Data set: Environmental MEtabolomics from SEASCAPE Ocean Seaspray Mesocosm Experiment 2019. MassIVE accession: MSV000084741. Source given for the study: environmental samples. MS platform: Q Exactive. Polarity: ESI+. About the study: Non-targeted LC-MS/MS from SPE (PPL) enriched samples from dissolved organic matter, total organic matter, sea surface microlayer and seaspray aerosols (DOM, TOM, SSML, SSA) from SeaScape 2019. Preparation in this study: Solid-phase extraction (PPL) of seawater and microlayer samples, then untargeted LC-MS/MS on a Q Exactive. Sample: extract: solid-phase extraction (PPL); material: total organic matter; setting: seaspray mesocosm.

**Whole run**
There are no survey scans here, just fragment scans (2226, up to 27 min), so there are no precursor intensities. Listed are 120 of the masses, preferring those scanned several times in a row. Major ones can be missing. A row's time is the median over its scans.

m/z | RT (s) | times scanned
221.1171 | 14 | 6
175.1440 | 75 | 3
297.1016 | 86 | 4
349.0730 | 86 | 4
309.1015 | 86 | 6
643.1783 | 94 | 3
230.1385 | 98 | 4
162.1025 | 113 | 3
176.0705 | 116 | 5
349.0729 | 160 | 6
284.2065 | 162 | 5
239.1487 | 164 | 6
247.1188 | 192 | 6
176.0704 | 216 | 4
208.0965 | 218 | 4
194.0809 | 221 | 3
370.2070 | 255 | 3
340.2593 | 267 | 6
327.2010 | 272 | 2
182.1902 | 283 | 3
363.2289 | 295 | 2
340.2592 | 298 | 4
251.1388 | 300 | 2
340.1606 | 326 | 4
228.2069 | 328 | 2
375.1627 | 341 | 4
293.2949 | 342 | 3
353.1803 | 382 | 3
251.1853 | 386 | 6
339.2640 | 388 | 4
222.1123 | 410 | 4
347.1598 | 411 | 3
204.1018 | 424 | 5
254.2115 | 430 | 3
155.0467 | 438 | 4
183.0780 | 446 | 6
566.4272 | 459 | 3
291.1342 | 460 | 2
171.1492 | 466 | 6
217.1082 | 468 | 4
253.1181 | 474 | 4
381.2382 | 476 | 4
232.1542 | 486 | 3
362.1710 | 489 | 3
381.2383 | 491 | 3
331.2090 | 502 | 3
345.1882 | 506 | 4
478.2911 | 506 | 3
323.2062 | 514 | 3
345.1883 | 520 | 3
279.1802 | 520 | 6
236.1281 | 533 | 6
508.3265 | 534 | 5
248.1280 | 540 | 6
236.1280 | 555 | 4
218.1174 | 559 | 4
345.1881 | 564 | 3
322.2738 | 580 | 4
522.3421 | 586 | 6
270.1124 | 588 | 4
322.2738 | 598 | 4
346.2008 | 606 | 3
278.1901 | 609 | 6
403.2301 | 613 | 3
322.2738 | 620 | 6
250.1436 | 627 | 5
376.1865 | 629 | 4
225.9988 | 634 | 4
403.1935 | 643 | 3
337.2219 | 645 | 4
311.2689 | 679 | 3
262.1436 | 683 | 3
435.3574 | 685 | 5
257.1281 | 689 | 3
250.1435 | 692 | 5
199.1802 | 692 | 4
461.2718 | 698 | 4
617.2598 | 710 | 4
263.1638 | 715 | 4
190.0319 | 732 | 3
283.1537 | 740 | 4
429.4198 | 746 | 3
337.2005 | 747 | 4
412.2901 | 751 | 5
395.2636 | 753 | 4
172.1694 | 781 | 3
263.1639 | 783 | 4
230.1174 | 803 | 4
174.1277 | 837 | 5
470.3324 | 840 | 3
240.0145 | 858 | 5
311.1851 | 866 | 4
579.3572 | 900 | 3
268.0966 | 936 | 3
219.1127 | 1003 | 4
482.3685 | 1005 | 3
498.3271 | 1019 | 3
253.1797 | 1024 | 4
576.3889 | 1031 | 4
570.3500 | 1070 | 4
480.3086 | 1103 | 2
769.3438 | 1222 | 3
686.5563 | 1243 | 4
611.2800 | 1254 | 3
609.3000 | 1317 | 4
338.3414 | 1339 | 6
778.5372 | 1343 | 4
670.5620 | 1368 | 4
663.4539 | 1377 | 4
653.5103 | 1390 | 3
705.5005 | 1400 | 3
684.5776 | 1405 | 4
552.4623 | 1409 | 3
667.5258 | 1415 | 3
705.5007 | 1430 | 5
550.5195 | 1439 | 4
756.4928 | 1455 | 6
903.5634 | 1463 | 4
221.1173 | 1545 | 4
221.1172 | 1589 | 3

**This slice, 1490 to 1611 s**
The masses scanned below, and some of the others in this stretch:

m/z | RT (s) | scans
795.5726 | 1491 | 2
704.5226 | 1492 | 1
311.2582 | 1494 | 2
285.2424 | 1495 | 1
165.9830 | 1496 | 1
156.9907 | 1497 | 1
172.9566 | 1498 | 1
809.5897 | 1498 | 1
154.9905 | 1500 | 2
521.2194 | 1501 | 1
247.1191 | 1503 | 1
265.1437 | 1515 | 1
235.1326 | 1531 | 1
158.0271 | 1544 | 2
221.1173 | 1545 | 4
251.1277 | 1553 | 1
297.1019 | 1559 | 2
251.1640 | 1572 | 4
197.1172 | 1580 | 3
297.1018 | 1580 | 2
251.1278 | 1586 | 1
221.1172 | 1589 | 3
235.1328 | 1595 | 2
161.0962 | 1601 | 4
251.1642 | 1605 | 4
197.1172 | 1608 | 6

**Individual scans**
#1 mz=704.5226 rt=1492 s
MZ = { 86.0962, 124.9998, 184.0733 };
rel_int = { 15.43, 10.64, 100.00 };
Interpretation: Lipid: PC 30:1 (C38H74NO8P, [M+H]+). Only the total of carbons and double bonds is known.
Assigned peaks: 184.0733 C5H15NO4P+ | 124.9998 C2H6O4P+ | 86.0962 C5H12N+

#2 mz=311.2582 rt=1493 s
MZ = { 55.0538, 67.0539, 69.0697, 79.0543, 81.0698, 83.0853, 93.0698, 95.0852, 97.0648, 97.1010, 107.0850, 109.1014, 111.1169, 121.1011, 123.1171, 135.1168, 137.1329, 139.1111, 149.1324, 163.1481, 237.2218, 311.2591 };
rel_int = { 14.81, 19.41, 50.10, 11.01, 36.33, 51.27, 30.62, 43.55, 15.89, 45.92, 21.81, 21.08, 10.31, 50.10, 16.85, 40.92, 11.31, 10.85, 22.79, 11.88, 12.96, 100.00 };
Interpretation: The ion is C19H35O3+. May be an in-source fragment. Confidence 1.00.
Assigned peaks: 311.2591 C19H35O3+ precursor | 237.2218 C16H29O+ (C3H6O2 lost) | 163.1481 C12H19+ | 149.1324 C11H17+ | 139.1111 C9H15O+ | 137.1329 C10H17+ | 135.1168 C10H15+ | 123.1171 C9H15+ | 121.1011 C9H13+ | 111.1169 C8H15+ | 109.1014 C8H13+ | 107.0850 C8H11+ | 97.1010 C7H13+ | 97.0648 C6H9O+ | 95.0852 C7H11+ | 93.0698 C7H9+ | 83.0853 C6H11+ | 81.0698 C6H9+ | 79.0543 C6H7+ | 69.0697 C5H9+ | 67.0539 C5H7+ | 55.0538 C4H7+

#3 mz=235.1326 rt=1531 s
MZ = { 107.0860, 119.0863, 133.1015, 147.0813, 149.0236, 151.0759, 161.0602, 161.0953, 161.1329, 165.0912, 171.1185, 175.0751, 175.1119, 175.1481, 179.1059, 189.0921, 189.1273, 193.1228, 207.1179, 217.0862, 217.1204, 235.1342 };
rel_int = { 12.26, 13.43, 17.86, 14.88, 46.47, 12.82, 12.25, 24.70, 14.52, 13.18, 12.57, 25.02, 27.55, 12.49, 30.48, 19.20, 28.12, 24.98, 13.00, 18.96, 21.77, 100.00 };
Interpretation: The ion is C14H19O3+. Confidence 1.00.
Assigned peaks: 235.1342 C14H19O3+ precursor | 193.1228 C12H17O2+ (C2H2O lost) | 189.1273 C13H17O+ (CH2O2 lost) | 179.1059 C11H15O2+ (C3H4O lost) | 175.1119 C12H15O+ (C2H4O2 lost) | 175.0751 C11H11O2+ (C3H8O lost) | 165.0912 C10H13O2+ (C4H6O lost) | 161.1329 C12H17+ (C2H2O3 lost) | 161.0953 C11H13O+ (C3H6O2 lost) | 161.0602 C10H9O2+ (C4H10O lost) | 151.0759 C9H11O2+ (C5H8O lost) | 149.0236 C8H5O3+ (C6H14 lost) | 147.0813 C10H11O+ (C4H8O2 lost) | 133.1015 C10H13+ | 119.0863 C9H11+ | 107.0860 C8H11+

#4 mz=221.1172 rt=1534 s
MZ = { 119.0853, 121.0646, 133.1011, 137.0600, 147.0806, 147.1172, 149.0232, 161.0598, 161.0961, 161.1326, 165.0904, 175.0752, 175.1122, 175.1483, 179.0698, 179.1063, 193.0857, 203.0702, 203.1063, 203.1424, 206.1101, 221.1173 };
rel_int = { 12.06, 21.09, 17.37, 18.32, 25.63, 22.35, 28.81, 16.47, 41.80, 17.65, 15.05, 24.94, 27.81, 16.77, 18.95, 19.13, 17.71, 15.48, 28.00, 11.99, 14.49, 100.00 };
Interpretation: The ion is C13H17O3+. Confidence 1.00.
Assigned peaks: 221.1173 C13H17O3+ precursor | 203.1063 C13H15O2+ (H2O lost) | 193.0857 C11H13O3+ (C2H4 lost) | 179.1063 C11H15O2+ (C2H2O lost) | 179.0698 C10H11O3+ (C3H6 lost) | 175.1122 C12H15O+ (CH2O2 lost) | 175.0752 C11H11O2+ (C2H6O lost) | 165.0904 C10H13O2+ (C3H4O lost) | 161.0961 C11H13O+ (C2H4O2 lost) | 161.0598 C10H9O2+ (C3H8O lost) | 149.0232 C8H5O3+ (C5H12 lost) | 147.1172 C11H15+ (C2H2O3 lost) | 147.0806 C10H11O+ (C3H6O2 lost) | 137.0600 C8H9O2+ (C5H8O lost) | 133.1011 C10H13+ (C3H4O3 lost) | 121.0646 C8H9O+ | 119.0853 C9H11+

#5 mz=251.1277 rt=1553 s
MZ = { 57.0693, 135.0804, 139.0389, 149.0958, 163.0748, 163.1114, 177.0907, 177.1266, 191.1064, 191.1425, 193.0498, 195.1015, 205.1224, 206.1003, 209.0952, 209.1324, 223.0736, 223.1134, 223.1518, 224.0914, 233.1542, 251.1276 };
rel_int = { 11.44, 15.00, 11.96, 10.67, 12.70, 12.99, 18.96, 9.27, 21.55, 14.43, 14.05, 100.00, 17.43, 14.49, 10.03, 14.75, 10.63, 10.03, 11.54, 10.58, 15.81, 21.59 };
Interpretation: The ion is C14H19O4+. Confidence 0.99.
Assigned peaks: 251.1276 C14H19O4+ precursor | 205.1224 C13H17O2+ (CH2O2 lost) | 195.1015 C11H15O3+ (C3H4O lost) | 193.0498 C10H9O4+ (C4H10 lost) | 191.1064 C12H15O2+ (C2H4O2 lost) | 177.1266 C12H17O+ (C2H2O3 lost) | 177.0907 C11H13O2+ (C3H6O2 lost) | 163.1114 C11H15O+ (C3H4O3 lost) | 163.0748 C10H11O2+ (C4H8O2 lost) | 149.0958 C10H13O+ | 139.0389 C7H7O3+ | 135.0804 C9H11O+ | 57.0693 C4H9+

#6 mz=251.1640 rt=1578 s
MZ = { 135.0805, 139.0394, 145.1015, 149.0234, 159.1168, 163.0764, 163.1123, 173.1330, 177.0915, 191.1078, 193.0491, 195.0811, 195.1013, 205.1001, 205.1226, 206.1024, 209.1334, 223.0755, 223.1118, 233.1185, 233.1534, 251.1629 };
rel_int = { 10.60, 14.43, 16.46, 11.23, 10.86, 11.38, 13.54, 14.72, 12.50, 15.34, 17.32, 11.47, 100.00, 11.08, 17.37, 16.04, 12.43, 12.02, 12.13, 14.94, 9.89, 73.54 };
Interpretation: Likely formula C15H22O3 ([M+H]+, ion C15H23O3+). Confidence 0.92.
Assigned peaks: 251.1629 C15H23O3+ precursor | 233.1534 C15H21O2+ (H2O lost) | 205.1226 C13H17O2+ (C2H6O lost) | 195.1013 C11H15O3+ (C4H8 lost) | 177.0915 C11H13O2+ (C4H10O lost) | 173.1330 C13H17+ (C2H6O3 lost) | 163.1123 C11H15O+ (C4H8O2 lost) | 159.1168 C12H15+ (C3H8O3 lost) | 145.1015 C11H13+ | 139.0394 C7H7O3+ | 135.0805 C9H11O+

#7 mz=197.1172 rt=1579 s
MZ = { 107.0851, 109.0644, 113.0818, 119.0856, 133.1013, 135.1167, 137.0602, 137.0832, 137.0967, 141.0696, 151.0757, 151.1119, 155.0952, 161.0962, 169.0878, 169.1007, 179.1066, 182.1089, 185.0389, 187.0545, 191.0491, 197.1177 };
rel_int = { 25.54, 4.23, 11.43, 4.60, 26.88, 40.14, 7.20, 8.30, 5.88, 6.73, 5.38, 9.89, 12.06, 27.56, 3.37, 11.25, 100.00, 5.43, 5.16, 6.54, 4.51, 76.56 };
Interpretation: Tentative: Loliolide (C11H16O3, [M+H]+), C1C(O)CC2(C)OC(=O)C=C2C1(C)C, or a close isomer.
Assigned peaks: 197.1177 C11H17O3+ precursor | 179.1066 C11H15O2+ (H2O lost) | 161.0962 C11H13O+ (2 H2O lost) | 151.1119 C10H15O+ (CH2O2 lost) | 151.0757 C9H11O2+ (C2H6O lost) | 137.0967 C9H13O+ (C2H4O2 lost) | 137.0602 C8H9O2+ (C3H8O lost) | 135.1167 C10H15+ (CH2O3 lost) | 133.1013 C10H13+ (CH2O2 + H2O lost) | 119.0856 C9H11+ (C2H6O3 lost) | 109.0644 C7H9O+ (C4H8O2 lost) | 107.0851 C8H11+ (C3H6O3 lost)

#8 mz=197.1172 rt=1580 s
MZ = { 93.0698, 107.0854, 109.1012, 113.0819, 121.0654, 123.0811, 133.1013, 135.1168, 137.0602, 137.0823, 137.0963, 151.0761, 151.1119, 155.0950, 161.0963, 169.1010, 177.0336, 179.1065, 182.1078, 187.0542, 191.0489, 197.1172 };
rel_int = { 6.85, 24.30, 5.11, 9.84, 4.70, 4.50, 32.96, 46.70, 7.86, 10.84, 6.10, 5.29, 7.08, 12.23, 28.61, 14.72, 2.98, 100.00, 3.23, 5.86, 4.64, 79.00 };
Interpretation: Formula C11H16O3, ion [M+H]+. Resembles Loliolide (CC1(C)CC(O)CC2(C)OC(=O)C=C12) but not peak for peak; possibly an isomer.
Assigned peaks: 197.1172 C11H17O3+ precursor | 179.1065 C11H15O2+ (H2O lost) | 161.0963 C11H13O+ (2 H2O lost) | 151.1119 C10H15O+ (CH2O2 lost) | 151.0761 C9H11O2+ (C2H6O lost) | 137.0963 C9H13O+ (C2H4O2 lost) | 137.0602 C8H9O2+ (C3H8O lost) | 135.1168 C10H15+ (CH2O3 lost) | 133.1013 C10H13+ (CH2O2 + H2O lost) | 123.0811 C8H11O+ (C3H6O2 lost) | 121.0654 C8H9O+ (C3H8O2 lost) | 109.1012 C8H13+ (C3H4O3 lost) | 107.0854 C8H11+ (C3H6O3 lost) | 93.0698 C7H9+

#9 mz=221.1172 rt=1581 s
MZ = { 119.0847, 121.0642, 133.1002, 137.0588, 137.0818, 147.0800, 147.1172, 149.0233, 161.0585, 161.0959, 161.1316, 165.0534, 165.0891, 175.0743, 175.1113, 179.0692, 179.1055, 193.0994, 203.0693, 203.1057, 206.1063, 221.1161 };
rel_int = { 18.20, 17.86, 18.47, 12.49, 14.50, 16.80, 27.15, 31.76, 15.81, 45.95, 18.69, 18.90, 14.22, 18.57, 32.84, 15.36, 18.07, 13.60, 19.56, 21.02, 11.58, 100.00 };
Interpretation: The ion is C13H17O3+. Confidence 1.00.
Ranked candidates for C13H16O3 [M+H]+: C=C(C(=O)O)C1CCC(C)C2CC(=O)C=C12: 0.14 | none of these: 0.86
Assigned peaks: 221.1161 C13H17O3+ precursor | 203.1057 C13H15O2+ (H2O lost) | 179.0692 C10H11O3+ (C3H6 lost) | 175.1113 C12H15O+ (CH2O2 lost) | 175.0743 C11H11O2+ (C2H6O lost) | 161.0959 C11H13O+ (C2H4O2 lost) | 149.0233 C8H5O3+ (C5H12 lost) | 147.1172 C11H15+ (C2H2O3 lost) | 147.0800 C10H11O+ (C3H6O2 lost) | 137.0588 C8H9O2+ (C5H8O lost) | 133.1002 C10H13+ (C3H4O3 lost) | 121.0642 C8H9O+ | 119.0847 C9H11+

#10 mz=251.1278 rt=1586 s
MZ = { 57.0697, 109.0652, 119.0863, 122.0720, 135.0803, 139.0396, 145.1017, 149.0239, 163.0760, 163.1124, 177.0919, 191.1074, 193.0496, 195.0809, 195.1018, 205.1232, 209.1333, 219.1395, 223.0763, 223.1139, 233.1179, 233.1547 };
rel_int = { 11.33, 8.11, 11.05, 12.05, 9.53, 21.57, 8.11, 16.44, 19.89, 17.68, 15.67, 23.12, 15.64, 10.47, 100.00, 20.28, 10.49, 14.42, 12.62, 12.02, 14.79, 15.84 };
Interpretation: Likely formula C14H18O4 ([M+H]+, ion C14H19O4+). Confidence 0.92.
Assigned peaks: 233.1179 C14H17O3+ (H2O lost) | 195.1018 C11H15O3+ (C3H4O lost) | 193.0496 C10H9O4+ (C4H10 lost) | 191.1074 C12H15O2+ (C2H4O2 lost) | 163.1124 C11H15O+ (C3H4O3 lost) | 163.0760 C10H11O2+ (C4H8O2 lost) | 149.0239 C8H5O3+ | 145.1017 C11H13+ | 139.0396 C7H7O3+ | 135.0803 C9H11O+ | 122.0720 C8H10O+• | 119.0863 C9H11+ | 109.0652 C7H9O+ | 57.0697 C4H9+

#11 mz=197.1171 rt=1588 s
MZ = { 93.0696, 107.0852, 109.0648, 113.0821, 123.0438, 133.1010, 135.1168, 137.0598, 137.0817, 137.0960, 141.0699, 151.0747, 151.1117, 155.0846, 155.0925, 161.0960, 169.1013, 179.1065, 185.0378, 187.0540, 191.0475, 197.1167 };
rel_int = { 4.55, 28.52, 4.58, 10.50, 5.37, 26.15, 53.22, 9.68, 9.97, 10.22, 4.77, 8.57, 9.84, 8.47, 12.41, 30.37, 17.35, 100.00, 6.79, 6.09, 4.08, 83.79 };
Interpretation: [M+H]+ of C11H16O3. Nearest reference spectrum Loliolide, CC1(C)CC(O)CC2(C)OC(=O)C=C12; the fit is partial, so an isomer is as likely.
Assigned peaks: 197.1167 C11H17O3+ precursor | 179.1065 C11H15O2+ (H2O lost) | 161.0960 C11H13O+ (2 H2O lost) | 151.1117 C10H15O+ (CH2O2 lost) | 151.0747 C9H11O2+ (C2H6O lost) | 137.0960 C9H13O+ (C2H4O2 lost) | 137.0598 C8H9O2+ (C3H8O lost) | 135.1168 C10H15+ (CH2O3 lost) | 133.1010 C10H13+ (CH2O2 + H2O lost) | 123.0438 C7H7O2+ (C4H10O lost) | 109.0648 C7H9O+ (C4H8O2 lost) | 107.0852 C8H11+ (C3H6O3 lost) | 93.0696 C7H9+

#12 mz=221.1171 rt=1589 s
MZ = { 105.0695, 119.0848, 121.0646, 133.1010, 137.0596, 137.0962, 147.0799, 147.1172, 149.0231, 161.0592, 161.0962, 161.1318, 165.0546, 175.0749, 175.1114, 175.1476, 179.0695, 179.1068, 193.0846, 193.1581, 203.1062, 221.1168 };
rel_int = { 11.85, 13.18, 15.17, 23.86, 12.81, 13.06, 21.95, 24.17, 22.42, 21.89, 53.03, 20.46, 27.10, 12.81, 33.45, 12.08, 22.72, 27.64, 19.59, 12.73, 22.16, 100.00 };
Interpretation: The ion is C13H17O3+. Confidence 1.00.
Assigned peaks: 221.1168 C13H17O3+ precursor | 203.1062 C13H15O2+ (H2O lost) | 179.1068 C11H15O2+ (C2H2O lost) | 179.0695 C10H11O3+ (C3H6 lost) | 175.1114 C12H15O+ (CH2O2 lost) | 175.0749 C11H11O2+ (C2H6O lost) | 165.0546 C9H9O3+ (C4H8 lost) | 161.0962 C11H13O+ (C2H4O2 lost) | 161.0592 C10H9O2+ (C3H8O lost) | 149.0231 C8H5O3+ (C5H12 lost) | 147.1172 C11H15+ (C2H2O3 lost) | 147.0799 C10H11O+ (C3H6O2 lost) | 137.0962 C9H13O+ (C4H4O2 lost) | 137.0596 C8H9O2+ (C5H8O lost) | 133.1010 C10H13+ (C3H4O3 lost) | 121.0646 C8H9O+ | 119.0848 C9H11+ | 105.0695 C8H9+

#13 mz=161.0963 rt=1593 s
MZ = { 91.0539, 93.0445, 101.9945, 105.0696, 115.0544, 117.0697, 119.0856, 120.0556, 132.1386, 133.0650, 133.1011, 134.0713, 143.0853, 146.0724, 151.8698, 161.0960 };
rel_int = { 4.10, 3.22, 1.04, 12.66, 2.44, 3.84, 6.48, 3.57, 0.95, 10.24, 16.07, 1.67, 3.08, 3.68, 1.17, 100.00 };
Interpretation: The ion is C11H13O+. Confidence 1.00.
Assigned peaks: 161.0960 C11H13O+ precursor | 146.0724 C10H10O+• | 143.0853 C11H11+ (H2O lost) | 133.1011 C10H13+ (CO lost) | 133.0650 C9H9O+ (C2H4 lost) | 119.0856 C9H11+ (C2H2O lost) | 117.0697 C9H9+ (C2H4O lost) | 115.0544 C9H7+ (C2H6O lost) | 105.0696 C8H9+ (C3H4O lost) | 91.0539 C7H7+ (C4H6O lost)

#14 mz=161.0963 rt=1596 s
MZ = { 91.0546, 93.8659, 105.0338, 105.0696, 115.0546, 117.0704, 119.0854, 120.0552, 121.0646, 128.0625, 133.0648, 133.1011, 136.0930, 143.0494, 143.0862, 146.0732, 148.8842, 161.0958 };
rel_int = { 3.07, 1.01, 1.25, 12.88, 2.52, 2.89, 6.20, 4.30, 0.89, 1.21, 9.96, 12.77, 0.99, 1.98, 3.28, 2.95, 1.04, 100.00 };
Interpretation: The ion is C11H13O+. Confidence 1.00.
Assigned peaks: 161.0958 C11H13O+ precursor | 146.0732 C10H10O+• | 143.0862 C11H11+ (H2O lost) | 133.1011 C10H13+ (CO lost) | 133.0648 C9H9O+ (C2H4 lost) | 121.0646 C8H9O+ (C3H4 lost) | 119.0854 C9H11+ (C2H2O lost) | 117.0704 C9H9+ (C2H4O lost) | 115.0546 C9H7+ (C2H6O lost) | 105.0696 C8H9+ (C3H4O lost) | 105.0338 C7H5O+ (C4H8 lost) | 91.0546 C7H7+ (C4H6O lost)

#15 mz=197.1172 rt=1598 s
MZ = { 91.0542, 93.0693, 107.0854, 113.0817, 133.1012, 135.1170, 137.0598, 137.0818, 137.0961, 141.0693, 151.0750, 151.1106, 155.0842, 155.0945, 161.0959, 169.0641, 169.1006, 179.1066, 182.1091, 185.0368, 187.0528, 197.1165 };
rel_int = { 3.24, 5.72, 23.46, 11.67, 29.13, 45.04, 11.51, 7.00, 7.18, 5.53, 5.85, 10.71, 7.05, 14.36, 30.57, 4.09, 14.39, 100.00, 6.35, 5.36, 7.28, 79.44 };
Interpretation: Tentative: Loliolide (C11H16O3, [M+H]+), CC1(C)CC(O)CC2(C)OC(=O)C=C12, or a close isomer.
Assigned peaks: 197.1165 C11H17O3+ precursor | 179.1066 C11H15O2+ (H2O lost) | 161.0959 C11H13O+ (2 H2O lost) | 151.0750 C9H11O2+ (C2H6O lost) | 137.0961 C9H13O+ (C2H4O2 lost) | 137.0598 C8H9O2+ (C3H8O lost) | 135.1170 C10H15+ (CH2O3 lost) | 133.1012 C10H13+ (CH2O2 + H2O lost) | 107.0854 C8H11+ (C3H6O3 lost) | 93.0693 C7H9+ | 91.0542 C7H7+

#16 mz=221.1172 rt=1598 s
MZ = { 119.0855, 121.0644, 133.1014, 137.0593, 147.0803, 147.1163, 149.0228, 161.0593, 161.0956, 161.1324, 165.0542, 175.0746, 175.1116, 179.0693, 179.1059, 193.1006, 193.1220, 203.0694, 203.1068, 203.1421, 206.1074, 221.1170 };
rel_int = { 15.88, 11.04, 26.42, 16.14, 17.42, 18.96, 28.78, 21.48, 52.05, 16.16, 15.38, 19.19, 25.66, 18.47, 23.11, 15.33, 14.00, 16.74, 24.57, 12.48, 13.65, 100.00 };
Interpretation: The ion is C13H17O3+. Confidence 0.99.
Assigned peaks: 221.1170 C13H17O3+ precursor | 203.1068 C13H15O2+ (H2O lost) | 193.1220 C12H17O2+ (CO lost) | 179.1059 C11H15O2+ (C2H2O lost) | 179.0693 C10H11O3+ (C3H6 lost) | 175.1116 C12H15O+ (CH2O2 lost) | 175.0746 C11H11O2+ (C2H6O lost) | 165.0542 C9H9O3+ (C4H8 lost) | 161.0956 C11H13O+ (C2H4O2 lost) | 161.0593 C10H9O2+ (C3H8O lost) | 149.0228 C8H5O3+ (C5H12 lost) | 147.1163 C11H15+ (C2H2O3 lost) | 147.0803 C10H11O+ (C3H6O2 lost) | 137.0593 C8H9O2+ (C5H8O lost) | 133.1014 C10H13+ (C3H4O3 lost) | 121.0644 C8H9O+ | 119.0855 C9H11+

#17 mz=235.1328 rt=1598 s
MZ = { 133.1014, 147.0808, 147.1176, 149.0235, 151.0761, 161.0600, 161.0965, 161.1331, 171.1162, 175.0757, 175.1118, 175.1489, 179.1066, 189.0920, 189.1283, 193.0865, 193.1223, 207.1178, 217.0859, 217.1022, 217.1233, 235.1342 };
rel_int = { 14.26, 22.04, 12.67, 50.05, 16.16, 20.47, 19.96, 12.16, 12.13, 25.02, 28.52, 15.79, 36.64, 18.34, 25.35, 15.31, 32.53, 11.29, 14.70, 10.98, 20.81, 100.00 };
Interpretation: The ion is C14H19O3+. Confidence 1.00.
Assigned peaks: 235.1342 C14H19O3+ precursor | 193.1223 C12H17O2+ (C2H2O lost) | 193.0865 C11H13O3+ (C3H6 lost) | 189.1283 C13H17O+ (CH2O2 lost) | 179.1066 C11H15O2+ (C3H4O lost) | 175.1118 C12H15O+ (C2H4O2 lost) | 175.0757 C11H11O2+ (C3H8O lost) | 171.1162 C13H15+ (CH2O2 + H2O lost) | 161.1331 C12H17+ (C2H2O3 lost) | 161.0965 C11H13O+ (C3H6O2 lost) | 161.0600 C10H9O2+ (C4H10O lost) | 151.0761 C9H11O2+ (C5H8O lost) | 149.0235 C8H5O3+ (C6H14 lost) | 147.1176 C11H15+ (C3H4O3 lost) | 147.0808 C10H11O+ (C4H8O2 lost) | 133.1014 C10H13+

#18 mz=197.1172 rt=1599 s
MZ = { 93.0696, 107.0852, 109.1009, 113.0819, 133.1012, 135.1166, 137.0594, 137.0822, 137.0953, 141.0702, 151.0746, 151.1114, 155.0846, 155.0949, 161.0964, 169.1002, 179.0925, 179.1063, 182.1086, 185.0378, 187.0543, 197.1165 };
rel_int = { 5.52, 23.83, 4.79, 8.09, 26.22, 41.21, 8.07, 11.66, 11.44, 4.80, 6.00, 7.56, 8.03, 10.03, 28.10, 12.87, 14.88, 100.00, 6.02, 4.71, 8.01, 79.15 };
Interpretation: Formula C11H16O3, ion [M+H]+. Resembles Loliolide (CC1(C)CC(O)CC2(C)OC(=O)C=C12) but not peak for peak; possibly an isomer.
Assigned peaks: 197.1165 C11H17O3+ precursor | 179.1063 C11H15O2+ (H2O lost) | 161.0964 C11H13O+ (2 H2O lost) | 151.1114 C10H15O+ (CH2O2 lost) | 151.0746 C9H11O2+ (C2H6O lost) | 137.0953 C9H13O+ (C2H4O2 lost) | 137.0594 C8H9O2+ (C3H8O lost) | 135.1166 C10H15+ (CH2O3 lost) | 133.1012 C10H13+ (CH2O2 + H2O lost) | 109.1009 C8H13+ (C3H4O3 lost) | 107.0852 C8H11+ (C3H6O3 lost) | 93.0696 C7H9+

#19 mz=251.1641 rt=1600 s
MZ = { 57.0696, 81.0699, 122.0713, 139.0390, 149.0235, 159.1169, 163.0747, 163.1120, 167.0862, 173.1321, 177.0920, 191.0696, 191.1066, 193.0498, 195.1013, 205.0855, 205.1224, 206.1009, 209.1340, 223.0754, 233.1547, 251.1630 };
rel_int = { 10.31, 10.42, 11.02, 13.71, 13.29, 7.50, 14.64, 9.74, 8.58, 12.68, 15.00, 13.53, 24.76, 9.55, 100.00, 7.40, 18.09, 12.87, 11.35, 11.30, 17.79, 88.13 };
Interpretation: Likely formula C15H22O3 ([M+H]+, ion C15H23O3+). Confidence 0.91.
Assigned peaks: 251.1630 C15H23O3+ precursor | 205.1224 C13H17O2+ (C2H6O lost) | 195.1013 C11H15O3+ (C4H8 lost) | 191.1066 C12H15O2+ (C3H8O lost) | 173.1321 C13H17+ (C2H6O3 lost) | 167.0862 C13H11+ | 163.1120 C11H15O+ (C4H8O2 lost) | 163.0747 C10H11O2+ (C5H12O lost) | 159.1169 C12H15+ (C3H8O3 lost) | 139.0390 C7H7O3+ | 81.0699 C6H9+ | 57.0696 C4H9+

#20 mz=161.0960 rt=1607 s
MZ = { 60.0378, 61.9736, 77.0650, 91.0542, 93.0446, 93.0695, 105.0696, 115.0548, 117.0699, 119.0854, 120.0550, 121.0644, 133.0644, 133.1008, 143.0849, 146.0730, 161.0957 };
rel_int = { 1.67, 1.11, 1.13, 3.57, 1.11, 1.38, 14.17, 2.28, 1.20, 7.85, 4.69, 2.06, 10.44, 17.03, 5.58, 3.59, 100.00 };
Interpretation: The ion is C11H13O+. May be an in-source fragment. Confidence 1.00.
Assigned peaks: 161.0957 C11H13O+ precursor | 146.0730 C10H10O+• | 143.0849 C11H11+ (H2O lost) | 133.1008 C10H13+ (CO lost) | 133.0644 C9H9O+ (C2H4 lost) | 121.0644 C8H9O+ (C3H4 lost) | 119.0854 C9H11+ (C2H2O lost) | 117.0699 C9H9+ (C2H4O lost) | 115.0548 C9H7+ (C2H6O lost) | 105.0696 C8H9+ (C3H4O lost) | 93.0695 C7H9+ (C4H4O lost) | 91.0542 C7H7+ (C4H6O lost)

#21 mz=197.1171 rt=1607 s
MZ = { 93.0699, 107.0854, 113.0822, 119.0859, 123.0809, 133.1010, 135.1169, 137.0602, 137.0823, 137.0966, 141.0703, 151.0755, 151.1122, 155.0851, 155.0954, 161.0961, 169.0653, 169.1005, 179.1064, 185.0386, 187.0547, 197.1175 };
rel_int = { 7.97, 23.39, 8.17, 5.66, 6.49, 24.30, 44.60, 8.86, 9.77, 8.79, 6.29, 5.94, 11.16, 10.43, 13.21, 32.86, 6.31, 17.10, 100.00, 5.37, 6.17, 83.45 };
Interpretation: Level 3: C11H16O3 | [M+H]+ | Loliolide or isomer | O1C(=O)C=C2C(C)(C)CC(O)CC12C.
Assigned peaks: 197.1175 C11H17O3+ precursor | 179.1064 C11H15O2+ (H2O lost) | 161.0961 C11H13O+ (2 H2O lost) | 151.1122 C10H15O+ (CH2O2 lost) | 151.0755 C9H11O2+ (C2H6O lost) | 137.0966 C9H13O+ (C2H4O2 lost) | 137.0602 C8H9O2+ (C3H8O lost) | 135.1169 C10H15+ (CH2O3 lost) | 133.1010 C10H13+ (CH2O2 + H2O lost) | 123.0809 C8H11O+ (C3H6O2 lost) | 119.0859 C9H11+ (C2H6O3 lost) | 107.0854 C8H11+ (C3H6O3 lost) | 93.0699 C7H9+

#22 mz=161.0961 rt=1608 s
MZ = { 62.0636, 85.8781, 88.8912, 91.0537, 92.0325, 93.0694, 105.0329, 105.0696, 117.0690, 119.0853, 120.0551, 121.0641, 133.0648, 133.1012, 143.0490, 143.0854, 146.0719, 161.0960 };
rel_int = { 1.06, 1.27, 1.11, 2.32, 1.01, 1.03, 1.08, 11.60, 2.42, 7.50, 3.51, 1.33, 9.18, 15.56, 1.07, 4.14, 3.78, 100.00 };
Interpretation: The ion is C11H13O+. May be an in-source fragment. Confidence 1.00.
Assigned peaks: 161.0960 C11H13O+ precursor | 146.0719 C10H10O+• | 143.0854 C11H11+ (H2O lost) | 133.1012 C10H13+ (CO lost) | 133.0648 C9H9O+ (C2H4 lost) | 121.0641 C8H9O+ (C3H4 lost) | 119.0853 C9H11+ (C2H2O lost) | 117.0690 C9H9+ (C2H4O lost) | 105.0696 C8H9+ (C3H4O lost) | 105.0329 C7H5O+ (C4H8 lost) | 93.0694 C7H9+ (C4H4O lost) | 91.0537 C7H7+ (C4H6O lost)

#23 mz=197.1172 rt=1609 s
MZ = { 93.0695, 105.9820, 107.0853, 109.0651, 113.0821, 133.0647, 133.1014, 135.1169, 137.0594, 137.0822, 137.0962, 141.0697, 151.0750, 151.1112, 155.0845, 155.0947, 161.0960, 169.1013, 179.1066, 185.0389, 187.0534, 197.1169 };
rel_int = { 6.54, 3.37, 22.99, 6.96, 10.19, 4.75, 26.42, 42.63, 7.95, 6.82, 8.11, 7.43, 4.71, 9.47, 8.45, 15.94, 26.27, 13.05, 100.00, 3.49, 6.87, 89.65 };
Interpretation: [M+H]+ of C11H16O3. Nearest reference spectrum Loliolide, C1=C2C(C)(C)CC(O)CC2(C)OC1=O; the fit is partial, so an isomer is as likely.
Assigned peaks: 197.1169 C11H17O3+ precursor | 179.1066 C11H15O2+ (H2O lost) | 161.0960 C11H13O+ (2 H2O lost) | 151.1112 C10H15O+ (CH2O2 lost) | 151.0750 C9H11O2+ (C2H6O lost) | 137.0962 C9H13O+ (C2H4O2 lost) | 137.0594 C8H9O2+ (C3H8O lost) | 135.1169 C10H15+ (CH2O3 lost) | 133.1014 C10H13+ (CH2O2 + H2O lost) | 109.0651 C7H9O+ (C4H8O2 lost) | 107.0853 C8H11+ (C3H6O3 lost) | 93.0695 C7H9+

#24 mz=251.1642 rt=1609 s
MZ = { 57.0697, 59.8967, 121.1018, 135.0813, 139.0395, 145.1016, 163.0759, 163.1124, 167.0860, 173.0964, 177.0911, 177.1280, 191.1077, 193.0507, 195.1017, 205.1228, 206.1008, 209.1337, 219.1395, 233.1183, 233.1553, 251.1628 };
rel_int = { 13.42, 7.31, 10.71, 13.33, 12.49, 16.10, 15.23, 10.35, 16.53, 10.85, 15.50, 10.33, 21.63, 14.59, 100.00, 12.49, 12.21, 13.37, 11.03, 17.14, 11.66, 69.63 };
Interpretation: Likely formula C15H22O3 ([M+H]+, ion C15H23O3+). Confidence 0.93.
Assigned peaks: 251.1628 C15H23O3+ precursor | 205.1228 C13H17O2+ (C2H6O lost) | 195.1017 C11H15O3+ (C4H8 lost) | 177.1280 C12H17O+ (C3H6O2 lost) | 177.0911 C11H13O2+ (C4H10O lost) | 173.0964 C12H13O+ | 167.0860 C13H11+ | 163.1124 C11H15O+ (C4H8O2 lost) | 163.0759 C10H11O2+ (C5H12O lost) | 145.1016 C11H13+ | 139.0395 C7H7O3+ | 135.0813 C9H11O+ | 121.1018 C9H13+ | 57.0697 C4H9+

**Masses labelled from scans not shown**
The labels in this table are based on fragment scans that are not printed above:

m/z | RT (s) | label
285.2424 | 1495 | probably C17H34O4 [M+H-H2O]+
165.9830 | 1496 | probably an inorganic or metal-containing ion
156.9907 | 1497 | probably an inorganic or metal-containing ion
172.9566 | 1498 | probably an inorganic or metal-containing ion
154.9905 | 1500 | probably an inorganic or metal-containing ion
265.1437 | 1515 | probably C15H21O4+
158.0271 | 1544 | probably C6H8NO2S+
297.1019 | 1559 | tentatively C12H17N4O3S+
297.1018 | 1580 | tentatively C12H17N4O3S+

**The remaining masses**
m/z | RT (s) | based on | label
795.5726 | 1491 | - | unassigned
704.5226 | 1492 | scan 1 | PC 30:1, C38H74NO8P [M+H]+
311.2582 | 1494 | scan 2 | C19H35O3+
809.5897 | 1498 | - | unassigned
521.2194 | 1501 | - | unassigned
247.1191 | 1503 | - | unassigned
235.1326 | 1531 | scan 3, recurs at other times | C14H19O3+ (perhaps background, or a peak's tail)
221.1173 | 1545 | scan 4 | C13H17O3+
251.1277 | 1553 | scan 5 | C14H19O4+
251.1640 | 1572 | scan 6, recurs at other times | probably C15H22O3 [M+H]+ (perhaps background, or a peak's tail)
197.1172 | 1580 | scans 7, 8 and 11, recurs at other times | tentatively Loliolide or an isomer, C11H16O3 [M+H]+ (perhaps background, or a peak's tail)
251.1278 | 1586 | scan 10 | probably C14H18O4 [M+H]+
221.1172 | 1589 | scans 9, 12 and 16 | C13H17O3+
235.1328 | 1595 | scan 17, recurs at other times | C14H19O3+ (perhaps background, or a peak's tail)
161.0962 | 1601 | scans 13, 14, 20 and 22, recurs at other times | C11H13O+ (perhaps background, or a peak's tail)
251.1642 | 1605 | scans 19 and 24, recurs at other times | probably C15H22O3 [M+H]+ (perhaps background, or a peak's tail)
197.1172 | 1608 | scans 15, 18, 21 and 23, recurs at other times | tentatively Loliolide or an isomer, C11H16O3 [M+H]+ (perhaps background, or a peak's tail)